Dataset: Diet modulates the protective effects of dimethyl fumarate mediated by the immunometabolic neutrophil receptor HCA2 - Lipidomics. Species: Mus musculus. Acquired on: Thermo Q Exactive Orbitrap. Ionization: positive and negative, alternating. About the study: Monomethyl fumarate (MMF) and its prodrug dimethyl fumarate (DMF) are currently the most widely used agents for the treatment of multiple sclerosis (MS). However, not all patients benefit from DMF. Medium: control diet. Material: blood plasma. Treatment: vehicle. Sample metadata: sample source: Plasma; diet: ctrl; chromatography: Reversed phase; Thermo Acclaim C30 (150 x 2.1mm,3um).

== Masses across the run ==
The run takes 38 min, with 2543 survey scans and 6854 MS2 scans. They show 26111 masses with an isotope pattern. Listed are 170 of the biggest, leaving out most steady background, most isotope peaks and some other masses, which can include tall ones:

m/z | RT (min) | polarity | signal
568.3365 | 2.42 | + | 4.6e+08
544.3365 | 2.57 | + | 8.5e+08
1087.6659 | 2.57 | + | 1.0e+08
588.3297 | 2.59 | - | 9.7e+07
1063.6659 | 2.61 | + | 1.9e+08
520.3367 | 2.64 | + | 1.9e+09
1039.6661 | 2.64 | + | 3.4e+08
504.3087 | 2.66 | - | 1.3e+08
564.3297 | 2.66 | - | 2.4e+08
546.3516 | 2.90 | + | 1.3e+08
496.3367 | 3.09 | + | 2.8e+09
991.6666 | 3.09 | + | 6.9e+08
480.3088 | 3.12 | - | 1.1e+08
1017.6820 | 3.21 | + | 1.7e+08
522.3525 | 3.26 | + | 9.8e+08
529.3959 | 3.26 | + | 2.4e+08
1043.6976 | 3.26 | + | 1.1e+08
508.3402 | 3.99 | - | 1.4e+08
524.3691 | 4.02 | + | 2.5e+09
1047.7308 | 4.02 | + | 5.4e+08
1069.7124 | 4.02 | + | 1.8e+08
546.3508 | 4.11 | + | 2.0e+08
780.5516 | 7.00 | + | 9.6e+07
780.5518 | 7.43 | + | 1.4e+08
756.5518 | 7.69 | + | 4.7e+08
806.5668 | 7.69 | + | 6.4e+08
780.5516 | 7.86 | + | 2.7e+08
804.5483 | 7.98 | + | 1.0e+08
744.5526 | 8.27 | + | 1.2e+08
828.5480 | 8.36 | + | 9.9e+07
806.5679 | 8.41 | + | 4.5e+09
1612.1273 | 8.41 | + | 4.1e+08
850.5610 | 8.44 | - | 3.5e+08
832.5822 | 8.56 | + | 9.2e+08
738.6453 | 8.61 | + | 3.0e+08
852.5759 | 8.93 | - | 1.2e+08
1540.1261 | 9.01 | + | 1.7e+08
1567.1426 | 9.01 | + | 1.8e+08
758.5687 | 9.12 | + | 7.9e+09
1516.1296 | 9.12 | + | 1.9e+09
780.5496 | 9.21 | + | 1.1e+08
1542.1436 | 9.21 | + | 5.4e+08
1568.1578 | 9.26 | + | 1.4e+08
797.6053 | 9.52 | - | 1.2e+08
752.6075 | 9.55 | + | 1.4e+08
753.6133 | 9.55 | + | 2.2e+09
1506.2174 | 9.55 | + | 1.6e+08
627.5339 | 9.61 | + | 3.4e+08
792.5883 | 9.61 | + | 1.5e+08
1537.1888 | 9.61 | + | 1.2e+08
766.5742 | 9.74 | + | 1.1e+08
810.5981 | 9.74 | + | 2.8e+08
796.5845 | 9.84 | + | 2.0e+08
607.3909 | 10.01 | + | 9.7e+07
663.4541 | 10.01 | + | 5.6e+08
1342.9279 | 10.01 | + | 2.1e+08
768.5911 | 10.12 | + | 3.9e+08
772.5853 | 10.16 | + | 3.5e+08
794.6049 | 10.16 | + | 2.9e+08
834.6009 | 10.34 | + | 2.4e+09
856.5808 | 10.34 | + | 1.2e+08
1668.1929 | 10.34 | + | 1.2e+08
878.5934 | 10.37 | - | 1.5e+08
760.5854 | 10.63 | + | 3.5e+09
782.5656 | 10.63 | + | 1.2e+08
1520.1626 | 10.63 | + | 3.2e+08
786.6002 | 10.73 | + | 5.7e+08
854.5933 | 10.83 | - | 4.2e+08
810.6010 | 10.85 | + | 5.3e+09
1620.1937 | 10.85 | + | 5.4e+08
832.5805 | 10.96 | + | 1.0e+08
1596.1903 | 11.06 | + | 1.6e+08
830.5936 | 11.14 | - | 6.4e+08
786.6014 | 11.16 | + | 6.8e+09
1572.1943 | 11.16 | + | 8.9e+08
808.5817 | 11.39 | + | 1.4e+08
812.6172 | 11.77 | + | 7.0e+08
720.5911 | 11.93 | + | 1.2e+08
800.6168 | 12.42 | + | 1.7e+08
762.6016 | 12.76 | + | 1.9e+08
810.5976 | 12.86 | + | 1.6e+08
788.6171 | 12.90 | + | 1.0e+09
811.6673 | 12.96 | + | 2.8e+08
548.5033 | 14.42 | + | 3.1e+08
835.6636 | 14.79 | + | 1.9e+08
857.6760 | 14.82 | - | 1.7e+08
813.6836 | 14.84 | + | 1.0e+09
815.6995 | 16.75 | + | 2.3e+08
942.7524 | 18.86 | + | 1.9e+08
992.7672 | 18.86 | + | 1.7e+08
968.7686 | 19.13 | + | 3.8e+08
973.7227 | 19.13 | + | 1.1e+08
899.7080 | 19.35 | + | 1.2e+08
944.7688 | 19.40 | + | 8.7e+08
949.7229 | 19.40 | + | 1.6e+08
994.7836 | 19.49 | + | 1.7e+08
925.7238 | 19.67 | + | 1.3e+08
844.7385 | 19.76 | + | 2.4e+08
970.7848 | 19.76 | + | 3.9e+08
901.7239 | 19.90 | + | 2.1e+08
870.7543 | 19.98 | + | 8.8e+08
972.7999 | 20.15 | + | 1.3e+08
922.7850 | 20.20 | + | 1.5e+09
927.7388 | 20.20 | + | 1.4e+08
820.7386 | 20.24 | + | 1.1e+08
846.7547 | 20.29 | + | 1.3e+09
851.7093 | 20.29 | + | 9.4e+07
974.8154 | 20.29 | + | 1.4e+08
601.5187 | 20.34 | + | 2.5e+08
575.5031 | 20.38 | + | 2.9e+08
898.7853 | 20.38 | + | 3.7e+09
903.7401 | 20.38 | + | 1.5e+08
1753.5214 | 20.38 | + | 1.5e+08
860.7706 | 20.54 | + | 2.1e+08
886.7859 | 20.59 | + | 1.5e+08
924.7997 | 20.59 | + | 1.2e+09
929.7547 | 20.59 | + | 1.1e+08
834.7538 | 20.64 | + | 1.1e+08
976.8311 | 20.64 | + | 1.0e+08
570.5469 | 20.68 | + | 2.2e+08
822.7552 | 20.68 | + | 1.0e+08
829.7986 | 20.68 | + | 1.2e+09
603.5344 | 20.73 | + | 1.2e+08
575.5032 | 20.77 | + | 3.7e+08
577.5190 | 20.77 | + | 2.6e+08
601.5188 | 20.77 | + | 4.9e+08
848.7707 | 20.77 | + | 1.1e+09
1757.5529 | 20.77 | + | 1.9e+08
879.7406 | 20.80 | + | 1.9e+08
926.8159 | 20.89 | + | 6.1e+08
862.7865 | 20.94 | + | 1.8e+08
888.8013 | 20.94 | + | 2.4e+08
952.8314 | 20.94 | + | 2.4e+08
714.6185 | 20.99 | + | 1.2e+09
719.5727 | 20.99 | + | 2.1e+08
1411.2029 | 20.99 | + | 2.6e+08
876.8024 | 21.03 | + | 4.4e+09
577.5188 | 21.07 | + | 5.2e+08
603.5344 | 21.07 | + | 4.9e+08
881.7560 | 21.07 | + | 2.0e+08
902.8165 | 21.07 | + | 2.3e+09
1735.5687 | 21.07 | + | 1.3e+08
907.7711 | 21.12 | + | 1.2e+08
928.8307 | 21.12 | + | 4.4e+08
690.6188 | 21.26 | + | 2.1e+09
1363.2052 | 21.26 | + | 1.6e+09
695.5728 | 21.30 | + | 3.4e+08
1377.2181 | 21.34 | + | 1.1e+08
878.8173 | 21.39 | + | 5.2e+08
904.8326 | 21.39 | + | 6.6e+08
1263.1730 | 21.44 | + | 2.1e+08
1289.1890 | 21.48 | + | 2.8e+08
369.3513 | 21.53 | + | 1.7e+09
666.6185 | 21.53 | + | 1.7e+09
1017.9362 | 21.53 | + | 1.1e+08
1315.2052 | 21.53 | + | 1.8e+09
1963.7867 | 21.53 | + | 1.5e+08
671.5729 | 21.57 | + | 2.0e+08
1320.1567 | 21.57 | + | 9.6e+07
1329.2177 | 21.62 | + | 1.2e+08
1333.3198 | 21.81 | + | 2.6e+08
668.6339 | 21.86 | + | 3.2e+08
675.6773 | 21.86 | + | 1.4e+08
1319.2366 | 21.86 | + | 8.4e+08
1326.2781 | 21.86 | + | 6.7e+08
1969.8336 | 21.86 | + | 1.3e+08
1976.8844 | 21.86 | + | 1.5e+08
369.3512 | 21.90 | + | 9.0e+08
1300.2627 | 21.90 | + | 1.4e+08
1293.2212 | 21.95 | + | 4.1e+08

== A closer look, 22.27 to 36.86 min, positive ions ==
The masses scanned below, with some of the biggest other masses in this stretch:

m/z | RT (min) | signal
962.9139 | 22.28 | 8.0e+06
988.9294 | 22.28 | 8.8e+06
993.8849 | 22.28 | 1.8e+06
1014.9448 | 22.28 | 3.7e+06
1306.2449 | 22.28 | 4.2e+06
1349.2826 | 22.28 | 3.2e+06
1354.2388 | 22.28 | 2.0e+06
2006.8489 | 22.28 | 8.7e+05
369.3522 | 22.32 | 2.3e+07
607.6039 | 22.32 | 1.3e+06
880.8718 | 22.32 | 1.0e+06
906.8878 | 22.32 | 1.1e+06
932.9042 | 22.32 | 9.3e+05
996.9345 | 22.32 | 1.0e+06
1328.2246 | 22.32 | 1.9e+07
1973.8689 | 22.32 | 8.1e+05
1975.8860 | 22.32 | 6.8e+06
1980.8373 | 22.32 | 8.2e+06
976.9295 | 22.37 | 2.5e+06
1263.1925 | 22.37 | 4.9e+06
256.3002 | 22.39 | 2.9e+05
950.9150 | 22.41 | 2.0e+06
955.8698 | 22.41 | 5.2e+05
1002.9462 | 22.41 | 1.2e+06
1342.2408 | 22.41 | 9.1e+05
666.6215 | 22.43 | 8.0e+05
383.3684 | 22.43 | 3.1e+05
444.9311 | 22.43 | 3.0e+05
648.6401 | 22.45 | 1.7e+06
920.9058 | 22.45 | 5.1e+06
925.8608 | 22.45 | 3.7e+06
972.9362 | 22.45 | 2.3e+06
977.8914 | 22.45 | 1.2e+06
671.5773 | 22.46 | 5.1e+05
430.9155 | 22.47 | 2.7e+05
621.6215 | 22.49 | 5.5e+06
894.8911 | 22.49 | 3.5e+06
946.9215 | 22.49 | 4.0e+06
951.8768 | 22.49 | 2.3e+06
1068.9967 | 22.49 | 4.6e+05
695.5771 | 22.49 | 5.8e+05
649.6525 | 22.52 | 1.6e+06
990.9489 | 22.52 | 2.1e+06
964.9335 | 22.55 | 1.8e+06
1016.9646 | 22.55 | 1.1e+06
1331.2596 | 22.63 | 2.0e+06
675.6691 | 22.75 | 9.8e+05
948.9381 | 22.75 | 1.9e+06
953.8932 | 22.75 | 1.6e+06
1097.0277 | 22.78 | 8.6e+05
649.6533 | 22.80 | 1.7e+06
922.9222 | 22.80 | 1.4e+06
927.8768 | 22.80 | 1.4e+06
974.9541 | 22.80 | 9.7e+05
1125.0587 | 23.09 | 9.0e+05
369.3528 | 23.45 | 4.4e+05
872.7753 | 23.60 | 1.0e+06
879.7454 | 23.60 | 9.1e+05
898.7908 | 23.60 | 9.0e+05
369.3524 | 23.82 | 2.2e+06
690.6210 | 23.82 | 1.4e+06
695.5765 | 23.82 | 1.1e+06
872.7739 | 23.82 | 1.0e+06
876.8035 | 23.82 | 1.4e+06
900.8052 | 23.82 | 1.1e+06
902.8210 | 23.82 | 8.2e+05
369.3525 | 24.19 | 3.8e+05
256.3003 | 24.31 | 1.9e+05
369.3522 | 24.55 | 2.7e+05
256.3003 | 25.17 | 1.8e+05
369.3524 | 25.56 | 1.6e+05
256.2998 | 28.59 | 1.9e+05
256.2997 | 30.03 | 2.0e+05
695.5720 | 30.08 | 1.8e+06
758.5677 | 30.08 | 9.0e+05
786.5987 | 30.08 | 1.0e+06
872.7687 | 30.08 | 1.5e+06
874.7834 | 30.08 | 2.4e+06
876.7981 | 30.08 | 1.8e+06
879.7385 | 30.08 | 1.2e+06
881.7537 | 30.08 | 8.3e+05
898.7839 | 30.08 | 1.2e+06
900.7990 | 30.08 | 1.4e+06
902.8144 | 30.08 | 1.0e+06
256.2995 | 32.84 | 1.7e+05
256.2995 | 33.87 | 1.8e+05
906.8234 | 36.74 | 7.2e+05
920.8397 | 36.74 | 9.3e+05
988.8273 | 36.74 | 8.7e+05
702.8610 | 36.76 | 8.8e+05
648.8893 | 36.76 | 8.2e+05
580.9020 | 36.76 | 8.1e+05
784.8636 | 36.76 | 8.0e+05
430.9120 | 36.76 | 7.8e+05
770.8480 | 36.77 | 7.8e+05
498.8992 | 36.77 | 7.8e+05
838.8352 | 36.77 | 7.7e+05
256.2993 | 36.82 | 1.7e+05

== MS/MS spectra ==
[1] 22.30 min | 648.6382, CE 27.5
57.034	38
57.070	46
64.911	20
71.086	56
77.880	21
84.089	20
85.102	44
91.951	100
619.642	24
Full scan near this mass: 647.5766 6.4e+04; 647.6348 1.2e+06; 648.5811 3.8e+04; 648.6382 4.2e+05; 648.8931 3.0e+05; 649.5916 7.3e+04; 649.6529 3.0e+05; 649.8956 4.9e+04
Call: Low-mass fragments fit 85.102 C6H13+, 71.086 C5H11+, 57.070 C4H9+, 57.034 C3H5O+.

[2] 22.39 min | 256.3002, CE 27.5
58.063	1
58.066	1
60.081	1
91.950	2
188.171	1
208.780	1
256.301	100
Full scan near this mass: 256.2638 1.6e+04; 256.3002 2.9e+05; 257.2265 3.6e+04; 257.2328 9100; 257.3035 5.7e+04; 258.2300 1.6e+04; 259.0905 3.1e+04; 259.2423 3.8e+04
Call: The ion is C17H38N+. A better scan would help confirm this.

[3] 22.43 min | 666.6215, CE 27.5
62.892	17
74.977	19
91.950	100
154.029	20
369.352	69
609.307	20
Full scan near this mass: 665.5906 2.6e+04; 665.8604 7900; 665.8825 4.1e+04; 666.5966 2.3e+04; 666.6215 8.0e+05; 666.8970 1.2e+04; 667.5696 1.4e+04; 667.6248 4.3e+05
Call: The ion is C45H80NO2+. A better scan would help confirm this. Some main peaks are unassigned, so the spectrum may be mixed.

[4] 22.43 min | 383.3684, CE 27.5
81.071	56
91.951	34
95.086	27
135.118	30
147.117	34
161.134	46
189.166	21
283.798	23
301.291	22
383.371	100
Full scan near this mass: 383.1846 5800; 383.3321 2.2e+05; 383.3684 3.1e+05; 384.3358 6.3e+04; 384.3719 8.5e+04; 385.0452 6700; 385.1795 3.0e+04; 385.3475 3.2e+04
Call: Best ion formula, uncertain: C28H47+. Confidence 0.55.
Annotated peaks:
  81.071 = C6H9+
  95.086 = C7H11+
  135.118 = C10H15+
  147.117 = C11H15+
  161.134 = C12H17+
  189.166 = C14H21+
  301.291 = C22H37+ (loss of C6H10)
  383.371 = C28H47+ precursor
Structure candidates for C28H46 [M+H]+, most likely first:
  CC(C)=CCCC(C)C1CCC2C3CC=C4CC(C)CCC4(C)C3CCC12C, p=6%
  C=CC1CCC2(C)C(=CCC3C2CCC2(C)C(CCCCC(C)C)CCC32)C1, p=4%
  CC(C)CC=CC(C)C1CCC2C3CC=C4CC(C)CCC4(C)C3CCC12C, p=3%
  other, p=87%

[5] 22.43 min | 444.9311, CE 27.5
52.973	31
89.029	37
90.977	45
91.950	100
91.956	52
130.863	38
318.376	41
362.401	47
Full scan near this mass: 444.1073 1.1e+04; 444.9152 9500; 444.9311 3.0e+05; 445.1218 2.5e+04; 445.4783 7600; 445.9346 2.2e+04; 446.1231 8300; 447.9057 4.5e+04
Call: Likely inorganic or metal-containing ion. Confidence 0.65.

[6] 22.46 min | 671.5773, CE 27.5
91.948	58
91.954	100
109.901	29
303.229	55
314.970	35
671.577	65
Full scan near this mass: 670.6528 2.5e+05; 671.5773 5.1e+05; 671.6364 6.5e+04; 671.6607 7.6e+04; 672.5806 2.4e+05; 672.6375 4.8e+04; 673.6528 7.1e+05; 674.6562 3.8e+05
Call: Likely inorganic or metal-containing ion. Confidence 0.80.

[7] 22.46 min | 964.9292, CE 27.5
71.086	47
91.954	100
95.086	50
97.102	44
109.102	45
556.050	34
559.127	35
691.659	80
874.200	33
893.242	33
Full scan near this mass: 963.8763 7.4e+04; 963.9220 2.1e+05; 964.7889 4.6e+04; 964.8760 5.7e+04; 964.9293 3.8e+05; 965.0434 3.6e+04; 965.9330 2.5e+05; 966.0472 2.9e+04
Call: The ion is C61H122NO6+. A better scan would help confirm this. Confidence 0.97.
Annotated peaks:
  71.086 = C5H11+
  95.086 = C7H11+
  97.102 = C7H13+
  109.102 = C8H13+
  691.659 = C45H87O4+

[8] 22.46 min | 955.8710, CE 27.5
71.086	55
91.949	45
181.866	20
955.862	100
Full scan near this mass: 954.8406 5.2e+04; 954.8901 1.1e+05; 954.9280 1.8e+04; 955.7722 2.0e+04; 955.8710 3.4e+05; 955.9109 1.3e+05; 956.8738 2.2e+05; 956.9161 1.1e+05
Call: Best ion formula, uncertain: C60H116NaO6+. This ion alone may not settle the call.

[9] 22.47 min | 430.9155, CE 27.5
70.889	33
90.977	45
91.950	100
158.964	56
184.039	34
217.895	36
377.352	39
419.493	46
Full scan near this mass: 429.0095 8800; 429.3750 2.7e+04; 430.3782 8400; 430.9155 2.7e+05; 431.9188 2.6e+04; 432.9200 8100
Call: Likely salt cluster ion. Confidence 0.65.

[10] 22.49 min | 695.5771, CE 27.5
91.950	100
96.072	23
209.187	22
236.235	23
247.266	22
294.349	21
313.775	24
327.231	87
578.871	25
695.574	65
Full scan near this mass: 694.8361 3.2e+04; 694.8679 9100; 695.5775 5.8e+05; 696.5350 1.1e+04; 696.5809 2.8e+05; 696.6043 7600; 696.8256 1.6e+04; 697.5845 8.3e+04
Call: Best ion formula, uncertain: C47H76NaO2+. This ion alone may not settle the call. Some main peaks are unassigned, so the spectrum may be mixed.

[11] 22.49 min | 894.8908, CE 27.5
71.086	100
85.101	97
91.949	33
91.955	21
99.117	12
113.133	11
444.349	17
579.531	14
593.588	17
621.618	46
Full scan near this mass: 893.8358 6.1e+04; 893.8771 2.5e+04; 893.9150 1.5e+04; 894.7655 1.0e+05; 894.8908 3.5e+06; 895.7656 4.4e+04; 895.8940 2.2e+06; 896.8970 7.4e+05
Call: Low-mass fragments fit 113.133 C8H17+, 99.117 C7H15+, 85.101 C6H13+, 71.086 C5H11+.

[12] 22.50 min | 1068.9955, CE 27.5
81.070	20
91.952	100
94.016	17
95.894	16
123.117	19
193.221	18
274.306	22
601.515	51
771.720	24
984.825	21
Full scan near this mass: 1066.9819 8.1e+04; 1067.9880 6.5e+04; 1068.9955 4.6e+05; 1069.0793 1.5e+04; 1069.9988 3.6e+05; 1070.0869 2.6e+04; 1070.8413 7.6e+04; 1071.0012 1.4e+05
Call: Low-mass fragments fit 123.117 C9H15+, 81.070 C6H9+.

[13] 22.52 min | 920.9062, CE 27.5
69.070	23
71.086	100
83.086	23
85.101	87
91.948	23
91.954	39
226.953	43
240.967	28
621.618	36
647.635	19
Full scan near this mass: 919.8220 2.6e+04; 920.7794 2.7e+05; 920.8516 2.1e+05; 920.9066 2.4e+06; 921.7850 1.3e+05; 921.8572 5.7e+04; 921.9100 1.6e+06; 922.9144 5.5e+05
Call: Low-mass fragments fit 85.101 C6H13+, 83.086 C6H11+, 71.086 C5H11+, 69.070 C5H9+.

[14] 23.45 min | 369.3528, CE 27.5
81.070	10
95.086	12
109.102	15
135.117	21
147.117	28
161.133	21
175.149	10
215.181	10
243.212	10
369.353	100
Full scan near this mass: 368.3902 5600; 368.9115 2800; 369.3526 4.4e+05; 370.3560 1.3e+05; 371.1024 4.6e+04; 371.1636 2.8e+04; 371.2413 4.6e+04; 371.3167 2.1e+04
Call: The ion is C27H45+. Confidence 1.00. Class: Steroids and steroid derivatives.
Annotated peaks:
  81.070 = C6H9+
  95.086 = C7H11+
  109.102 = C8H13+
  135.117 = C10H15+
  147.117 = C11H15+
  161.133 = C12H17+
  175.149 = C13H19+
  215.181 = C16H23+
  243.212 = C18H27+
  369.353 = C27H45+ precursor

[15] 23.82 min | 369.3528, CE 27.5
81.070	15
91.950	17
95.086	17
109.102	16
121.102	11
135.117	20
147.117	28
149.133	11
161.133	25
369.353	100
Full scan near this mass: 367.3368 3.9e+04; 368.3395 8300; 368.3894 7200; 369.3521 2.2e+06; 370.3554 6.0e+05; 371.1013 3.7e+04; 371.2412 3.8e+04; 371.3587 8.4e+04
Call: The ion is C27H45+. Confidence 1.00. Class: Steroids and steroid derivatives.
Annotated peaks:
  81.070 = C6H9+
  95.086 = C7H11+
  109.102 = C8H13+
  121.102 = C9H13+
  135.117 = C10H15+
  147.117 = C11H15+
  149.133 = C11H17+
  161.133 = C12H17+
  369.353 = C27H45+ precursor

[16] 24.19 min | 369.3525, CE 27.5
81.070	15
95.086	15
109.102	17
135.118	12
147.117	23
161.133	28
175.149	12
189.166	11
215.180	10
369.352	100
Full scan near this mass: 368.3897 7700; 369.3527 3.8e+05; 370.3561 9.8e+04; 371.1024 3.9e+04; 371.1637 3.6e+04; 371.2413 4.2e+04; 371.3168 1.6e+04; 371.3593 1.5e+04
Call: The ion is C27H45+. Confidence 1.00. Class: Steroids and steroid derivatives.
Annotated peaks:
  81.070 = C6H9+
  95.086 = C7H11+
  109.102 = C8H13+
  135.118 = C10H15+
  147.117 = C11H15+
  161.133 = C12H17+
  175.149 = C13H19+
  189.166 = C14H21+
  215.180 = C16H23+
  369.352 = C27H45+ precursor

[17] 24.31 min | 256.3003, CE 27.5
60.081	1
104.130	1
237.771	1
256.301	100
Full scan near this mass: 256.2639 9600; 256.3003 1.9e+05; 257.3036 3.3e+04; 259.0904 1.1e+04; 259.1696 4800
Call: The ion is C17H38N+. Confidence 1.00. Class: Organonitrogen compounds.
Annotated peaks:
  60.081 = C3H10N+
  256.301 = C17H38N+ precursor

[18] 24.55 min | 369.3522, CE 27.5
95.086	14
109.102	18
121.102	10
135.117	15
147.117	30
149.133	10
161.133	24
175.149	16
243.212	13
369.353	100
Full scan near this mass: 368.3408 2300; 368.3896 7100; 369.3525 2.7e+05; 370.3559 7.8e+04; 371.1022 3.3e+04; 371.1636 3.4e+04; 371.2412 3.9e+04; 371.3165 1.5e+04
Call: The ion is C27H45+. Confidence 1.00. Class: Steroids and steroid derivatives.
Annotated peaks:
  95.086 = C7H11+
  109.102 = C8H13+
  121.102 = C9H13+
  135.117 = C10H15+
  147.117 = C11H15+
  149.133 = C11H17+
  161.133 = C12H17+
  175.149 = C13H19+
  243.212 = C18H27+
  369.353 = C27H45+ precursor

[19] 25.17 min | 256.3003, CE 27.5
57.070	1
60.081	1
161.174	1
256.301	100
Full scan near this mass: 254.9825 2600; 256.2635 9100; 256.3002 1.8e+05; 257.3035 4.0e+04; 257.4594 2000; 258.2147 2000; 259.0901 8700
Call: The ion is C17H38N+. Confidence 1.00.
Annotated peaks:
  57.070 = C4H9+
  60.081 = C3H10N+
  256.301 = C17H38N+ precursor

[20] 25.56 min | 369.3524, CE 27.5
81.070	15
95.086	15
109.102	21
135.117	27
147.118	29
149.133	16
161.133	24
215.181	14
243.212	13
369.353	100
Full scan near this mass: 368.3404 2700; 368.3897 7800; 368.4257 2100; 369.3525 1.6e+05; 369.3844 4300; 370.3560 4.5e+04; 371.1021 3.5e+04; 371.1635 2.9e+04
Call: The ion is C27H45+. Confidence 1.00.
Annotated peaks:
  81.070 = C6H9+
  95.086 = C7H11+
  109.102 = C8H13+
  135.117 = C10H15+
  147.118 = C11H15+
  149.133 = C11H17+
  161.133 = C12H17+
  215.181 = C16H23+
  243.212 = C18H27+
  369.353 = C27H45+ precursor

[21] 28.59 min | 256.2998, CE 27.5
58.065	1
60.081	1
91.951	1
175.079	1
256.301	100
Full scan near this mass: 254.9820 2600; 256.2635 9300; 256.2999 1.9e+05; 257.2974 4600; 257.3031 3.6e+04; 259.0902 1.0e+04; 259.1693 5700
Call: The ion is C17H38N+. Confidence 1.00. Class: Organonitrogen compounds.
Annotated peaks:
  58.065 = C3H8N+
  60.081 = C3H10N+
  256.301 = C17H38N+ precursor

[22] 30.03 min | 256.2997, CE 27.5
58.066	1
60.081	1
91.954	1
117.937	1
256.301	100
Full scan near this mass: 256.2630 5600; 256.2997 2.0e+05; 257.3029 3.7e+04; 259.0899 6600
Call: The ion is C17H38N+. Confidence 1.00. Class: Organonitrogen compounds.
Annotated peaks:
  58.066 = C3H8N+
  60.081 = C3H10N+
  256.301 = C17H38N+ precursor

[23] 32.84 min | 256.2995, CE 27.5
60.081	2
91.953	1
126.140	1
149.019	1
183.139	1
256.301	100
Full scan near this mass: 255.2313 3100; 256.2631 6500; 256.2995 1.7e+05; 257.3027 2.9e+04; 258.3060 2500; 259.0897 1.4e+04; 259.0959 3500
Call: The ion is C17H38N+. Confidence 0.92. Class: Organonitrogen compounds.
Annotated peaks:
  60.081 = C3H10N+
  256.301 = C17H38N+ precursor

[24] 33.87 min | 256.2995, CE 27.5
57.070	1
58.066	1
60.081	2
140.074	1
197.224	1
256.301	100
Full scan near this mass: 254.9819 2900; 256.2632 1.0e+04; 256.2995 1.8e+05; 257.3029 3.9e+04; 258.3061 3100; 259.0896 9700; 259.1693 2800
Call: The ion is C17H38N+. Confidence 1.00. Class: Organonitrogen compounds.
Annotated peaks:
  57.070 = C4H9+
  58.066 = C3H8N+
  60.081 = C3H10N+
  256.301 = C17H38N+ precursor

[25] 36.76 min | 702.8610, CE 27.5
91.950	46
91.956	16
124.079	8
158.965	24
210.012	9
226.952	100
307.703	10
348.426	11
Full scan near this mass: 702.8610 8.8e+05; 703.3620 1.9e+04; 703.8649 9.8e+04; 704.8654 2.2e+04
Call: Likely salt cluster ion. Confidence 0.76.

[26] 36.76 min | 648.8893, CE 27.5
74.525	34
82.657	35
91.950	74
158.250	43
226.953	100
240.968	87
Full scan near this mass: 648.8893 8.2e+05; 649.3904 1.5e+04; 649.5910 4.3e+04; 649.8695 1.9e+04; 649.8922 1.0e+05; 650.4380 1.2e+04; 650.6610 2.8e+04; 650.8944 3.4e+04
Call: Probably not a sample metabolite as such: salt cluster ion, C10H11O18Na10+. Confidence 0.69.

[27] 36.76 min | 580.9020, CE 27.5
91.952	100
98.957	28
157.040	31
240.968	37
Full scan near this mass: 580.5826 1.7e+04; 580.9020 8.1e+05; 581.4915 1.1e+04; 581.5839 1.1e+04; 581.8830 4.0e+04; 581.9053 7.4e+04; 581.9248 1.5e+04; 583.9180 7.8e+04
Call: Likely inorganic or metal-containing ion. Confidence 0.65.

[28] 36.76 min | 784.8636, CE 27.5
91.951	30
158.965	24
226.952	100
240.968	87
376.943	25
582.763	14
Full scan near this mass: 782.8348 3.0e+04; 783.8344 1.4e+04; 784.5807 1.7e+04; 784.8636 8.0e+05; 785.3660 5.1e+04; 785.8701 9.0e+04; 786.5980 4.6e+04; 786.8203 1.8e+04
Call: Probably not a sample metabolite as such: salt cluster ion, C12H13O22Na12+. Confidence 0.74.

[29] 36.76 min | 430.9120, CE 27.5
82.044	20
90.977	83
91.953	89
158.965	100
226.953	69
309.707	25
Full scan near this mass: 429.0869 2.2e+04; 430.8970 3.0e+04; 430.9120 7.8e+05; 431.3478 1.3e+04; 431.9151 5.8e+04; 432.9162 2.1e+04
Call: Likely salt cluster ion. Confidence 0.80.

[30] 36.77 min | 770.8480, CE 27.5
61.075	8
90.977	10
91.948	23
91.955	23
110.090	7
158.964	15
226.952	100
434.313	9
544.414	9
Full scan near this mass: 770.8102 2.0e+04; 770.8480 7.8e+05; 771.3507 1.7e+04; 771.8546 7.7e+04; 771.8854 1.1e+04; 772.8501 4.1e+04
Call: Likely salt cluster ion. Confidence 0.77.

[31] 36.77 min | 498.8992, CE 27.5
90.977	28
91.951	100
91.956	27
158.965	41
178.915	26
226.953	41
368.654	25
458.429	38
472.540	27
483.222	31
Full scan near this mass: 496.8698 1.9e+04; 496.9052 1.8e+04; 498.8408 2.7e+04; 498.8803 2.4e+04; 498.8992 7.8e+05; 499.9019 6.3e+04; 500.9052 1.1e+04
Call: Likely salt cluster ion. Confidence 0.65.

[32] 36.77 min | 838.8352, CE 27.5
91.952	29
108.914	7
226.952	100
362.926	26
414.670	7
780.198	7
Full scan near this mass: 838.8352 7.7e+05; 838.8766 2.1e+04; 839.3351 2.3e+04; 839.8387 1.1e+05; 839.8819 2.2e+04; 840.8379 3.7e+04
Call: Likely salt cluster ion. Confidence 0.76.

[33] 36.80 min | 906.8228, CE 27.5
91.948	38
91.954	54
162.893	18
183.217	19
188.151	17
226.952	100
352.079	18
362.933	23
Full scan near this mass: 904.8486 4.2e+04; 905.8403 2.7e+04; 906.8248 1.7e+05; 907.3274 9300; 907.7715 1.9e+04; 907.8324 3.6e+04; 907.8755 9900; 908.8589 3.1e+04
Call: Likely salt cluster ion. A better scan would help confirm this. Confidence 0.88.

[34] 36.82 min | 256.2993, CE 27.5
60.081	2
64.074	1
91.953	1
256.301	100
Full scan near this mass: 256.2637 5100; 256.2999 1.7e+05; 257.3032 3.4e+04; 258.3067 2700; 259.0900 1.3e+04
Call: The ion is C17H38N+. Confidence 0.95. Class: Organonitrogen compounds.
Annotated peaks:
  60.081 = C3H10N+
  256.301 = C17H38N+ precursor
Structure candidates for C17H38N [M]+, most likely first:
  Trimethyltetradecylammonium, CCCCCCCCCCCCCC[N+](C)(C)C, p=14%
  other, p=86%

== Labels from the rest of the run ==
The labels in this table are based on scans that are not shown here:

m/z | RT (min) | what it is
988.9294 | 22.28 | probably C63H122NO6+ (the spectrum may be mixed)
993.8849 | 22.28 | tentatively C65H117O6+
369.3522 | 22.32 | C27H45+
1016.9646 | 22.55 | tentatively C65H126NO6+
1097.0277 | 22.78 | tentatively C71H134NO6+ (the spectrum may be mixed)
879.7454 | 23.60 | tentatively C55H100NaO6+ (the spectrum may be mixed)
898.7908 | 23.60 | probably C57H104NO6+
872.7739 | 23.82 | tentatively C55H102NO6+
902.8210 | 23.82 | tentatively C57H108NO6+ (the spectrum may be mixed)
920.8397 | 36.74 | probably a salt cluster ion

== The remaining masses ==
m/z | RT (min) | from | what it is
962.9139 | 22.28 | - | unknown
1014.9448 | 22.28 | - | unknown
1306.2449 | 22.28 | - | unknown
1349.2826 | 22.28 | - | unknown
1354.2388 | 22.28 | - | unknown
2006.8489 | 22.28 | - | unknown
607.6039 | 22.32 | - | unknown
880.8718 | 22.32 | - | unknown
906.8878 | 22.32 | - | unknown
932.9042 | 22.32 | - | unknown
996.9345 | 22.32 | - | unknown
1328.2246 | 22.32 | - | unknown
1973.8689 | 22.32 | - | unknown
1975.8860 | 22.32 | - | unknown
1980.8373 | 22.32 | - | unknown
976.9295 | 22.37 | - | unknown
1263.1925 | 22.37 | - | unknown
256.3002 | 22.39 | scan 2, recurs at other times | probably C17H38N+ (perhaps background, or a peak's tail)
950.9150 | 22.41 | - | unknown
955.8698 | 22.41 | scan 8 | tentatively C60H116NaO6+
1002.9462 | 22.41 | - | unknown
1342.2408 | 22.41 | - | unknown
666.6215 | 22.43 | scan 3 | probably C45H80NO2+ (the spectrum may be mixed)
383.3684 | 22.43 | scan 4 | tentatively C28H47+
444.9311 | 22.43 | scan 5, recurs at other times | probably an inorganic or metal-containing ion (perhaps background, or a peak's tail)
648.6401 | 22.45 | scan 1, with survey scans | probably an isotope peak of 647.6367
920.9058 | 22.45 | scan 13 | unknown
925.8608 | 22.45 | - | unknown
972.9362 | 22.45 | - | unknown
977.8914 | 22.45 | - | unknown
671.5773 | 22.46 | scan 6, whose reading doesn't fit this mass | unknown
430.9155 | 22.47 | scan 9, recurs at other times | probably a salt cluster ion (perhaps background, or a peak's tail)
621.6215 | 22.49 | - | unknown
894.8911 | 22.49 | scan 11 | unknown
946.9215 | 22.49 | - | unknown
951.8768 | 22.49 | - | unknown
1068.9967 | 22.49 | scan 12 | unknown
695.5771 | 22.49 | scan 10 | tentatively C47H76NaO2+ (the spectrum may be mixed)
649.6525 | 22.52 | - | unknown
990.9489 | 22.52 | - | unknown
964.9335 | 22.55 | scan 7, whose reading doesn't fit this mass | unknown
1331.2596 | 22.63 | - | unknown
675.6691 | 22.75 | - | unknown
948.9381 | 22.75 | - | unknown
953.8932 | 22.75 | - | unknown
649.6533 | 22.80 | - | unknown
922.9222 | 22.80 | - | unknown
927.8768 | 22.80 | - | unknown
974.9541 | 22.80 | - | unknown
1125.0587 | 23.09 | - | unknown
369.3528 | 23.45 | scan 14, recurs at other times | C27H45+ (perhaps background, or a peak's tail)
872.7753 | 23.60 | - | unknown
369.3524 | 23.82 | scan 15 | C27H45+
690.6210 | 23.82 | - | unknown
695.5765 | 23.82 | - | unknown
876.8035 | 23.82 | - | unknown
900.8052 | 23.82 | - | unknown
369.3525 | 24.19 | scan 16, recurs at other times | C27H45+ (perhaps background, or a peak's tail)
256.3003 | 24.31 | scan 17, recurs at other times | C17H38N+ (perhaps background, or a peak's tail)
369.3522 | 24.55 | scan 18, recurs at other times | C27H45+ (perhaps background, or a peak's tail)
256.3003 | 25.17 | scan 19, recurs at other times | C17H38N+ (perhaps background, or a peak's tail)
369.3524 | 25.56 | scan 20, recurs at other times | C27H45+ (perhaps background, or a peak's tail)
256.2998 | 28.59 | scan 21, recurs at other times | C17H38N+ (perhaps background, or a peak's tail)
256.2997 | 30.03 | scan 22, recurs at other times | C17H38N+ (perhaps background, or a peak's tail)
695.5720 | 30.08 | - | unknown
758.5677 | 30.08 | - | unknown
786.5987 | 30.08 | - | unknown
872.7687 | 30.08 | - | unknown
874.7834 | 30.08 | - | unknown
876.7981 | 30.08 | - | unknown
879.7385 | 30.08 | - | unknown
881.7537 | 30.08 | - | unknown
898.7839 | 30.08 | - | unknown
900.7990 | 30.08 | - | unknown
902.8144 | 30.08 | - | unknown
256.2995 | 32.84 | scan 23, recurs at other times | C17H38N+ (perhaps background, or a peak's tail)
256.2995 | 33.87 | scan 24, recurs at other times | C17H38N+ (perhaps background, or a peak's tail)
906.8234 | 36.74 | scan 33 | probably a salt cluster ion
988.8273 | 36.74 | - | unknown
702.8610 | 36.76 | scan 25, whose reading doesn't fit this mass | unknown
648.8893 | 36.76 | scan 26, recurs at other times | probably a salt cluster ion (perhaps background, or a peak's tail)
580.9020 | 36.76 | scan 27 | probably an inorganic or metal-containing ion
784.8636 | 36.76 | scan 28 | probably a salt cluster ion
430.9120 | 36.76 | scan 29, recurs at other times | probably a salt cluster ion (perhaps background, or a peak's tail)
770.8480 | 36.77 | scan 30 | probably a salt cluster ion
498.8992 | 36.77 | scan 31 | probably a salt cluster ion
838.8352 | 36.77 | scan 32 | probably a salt cluster ion
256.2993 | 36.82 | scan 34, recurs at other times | C17H38N+ (perhaps background, or a peak's tail)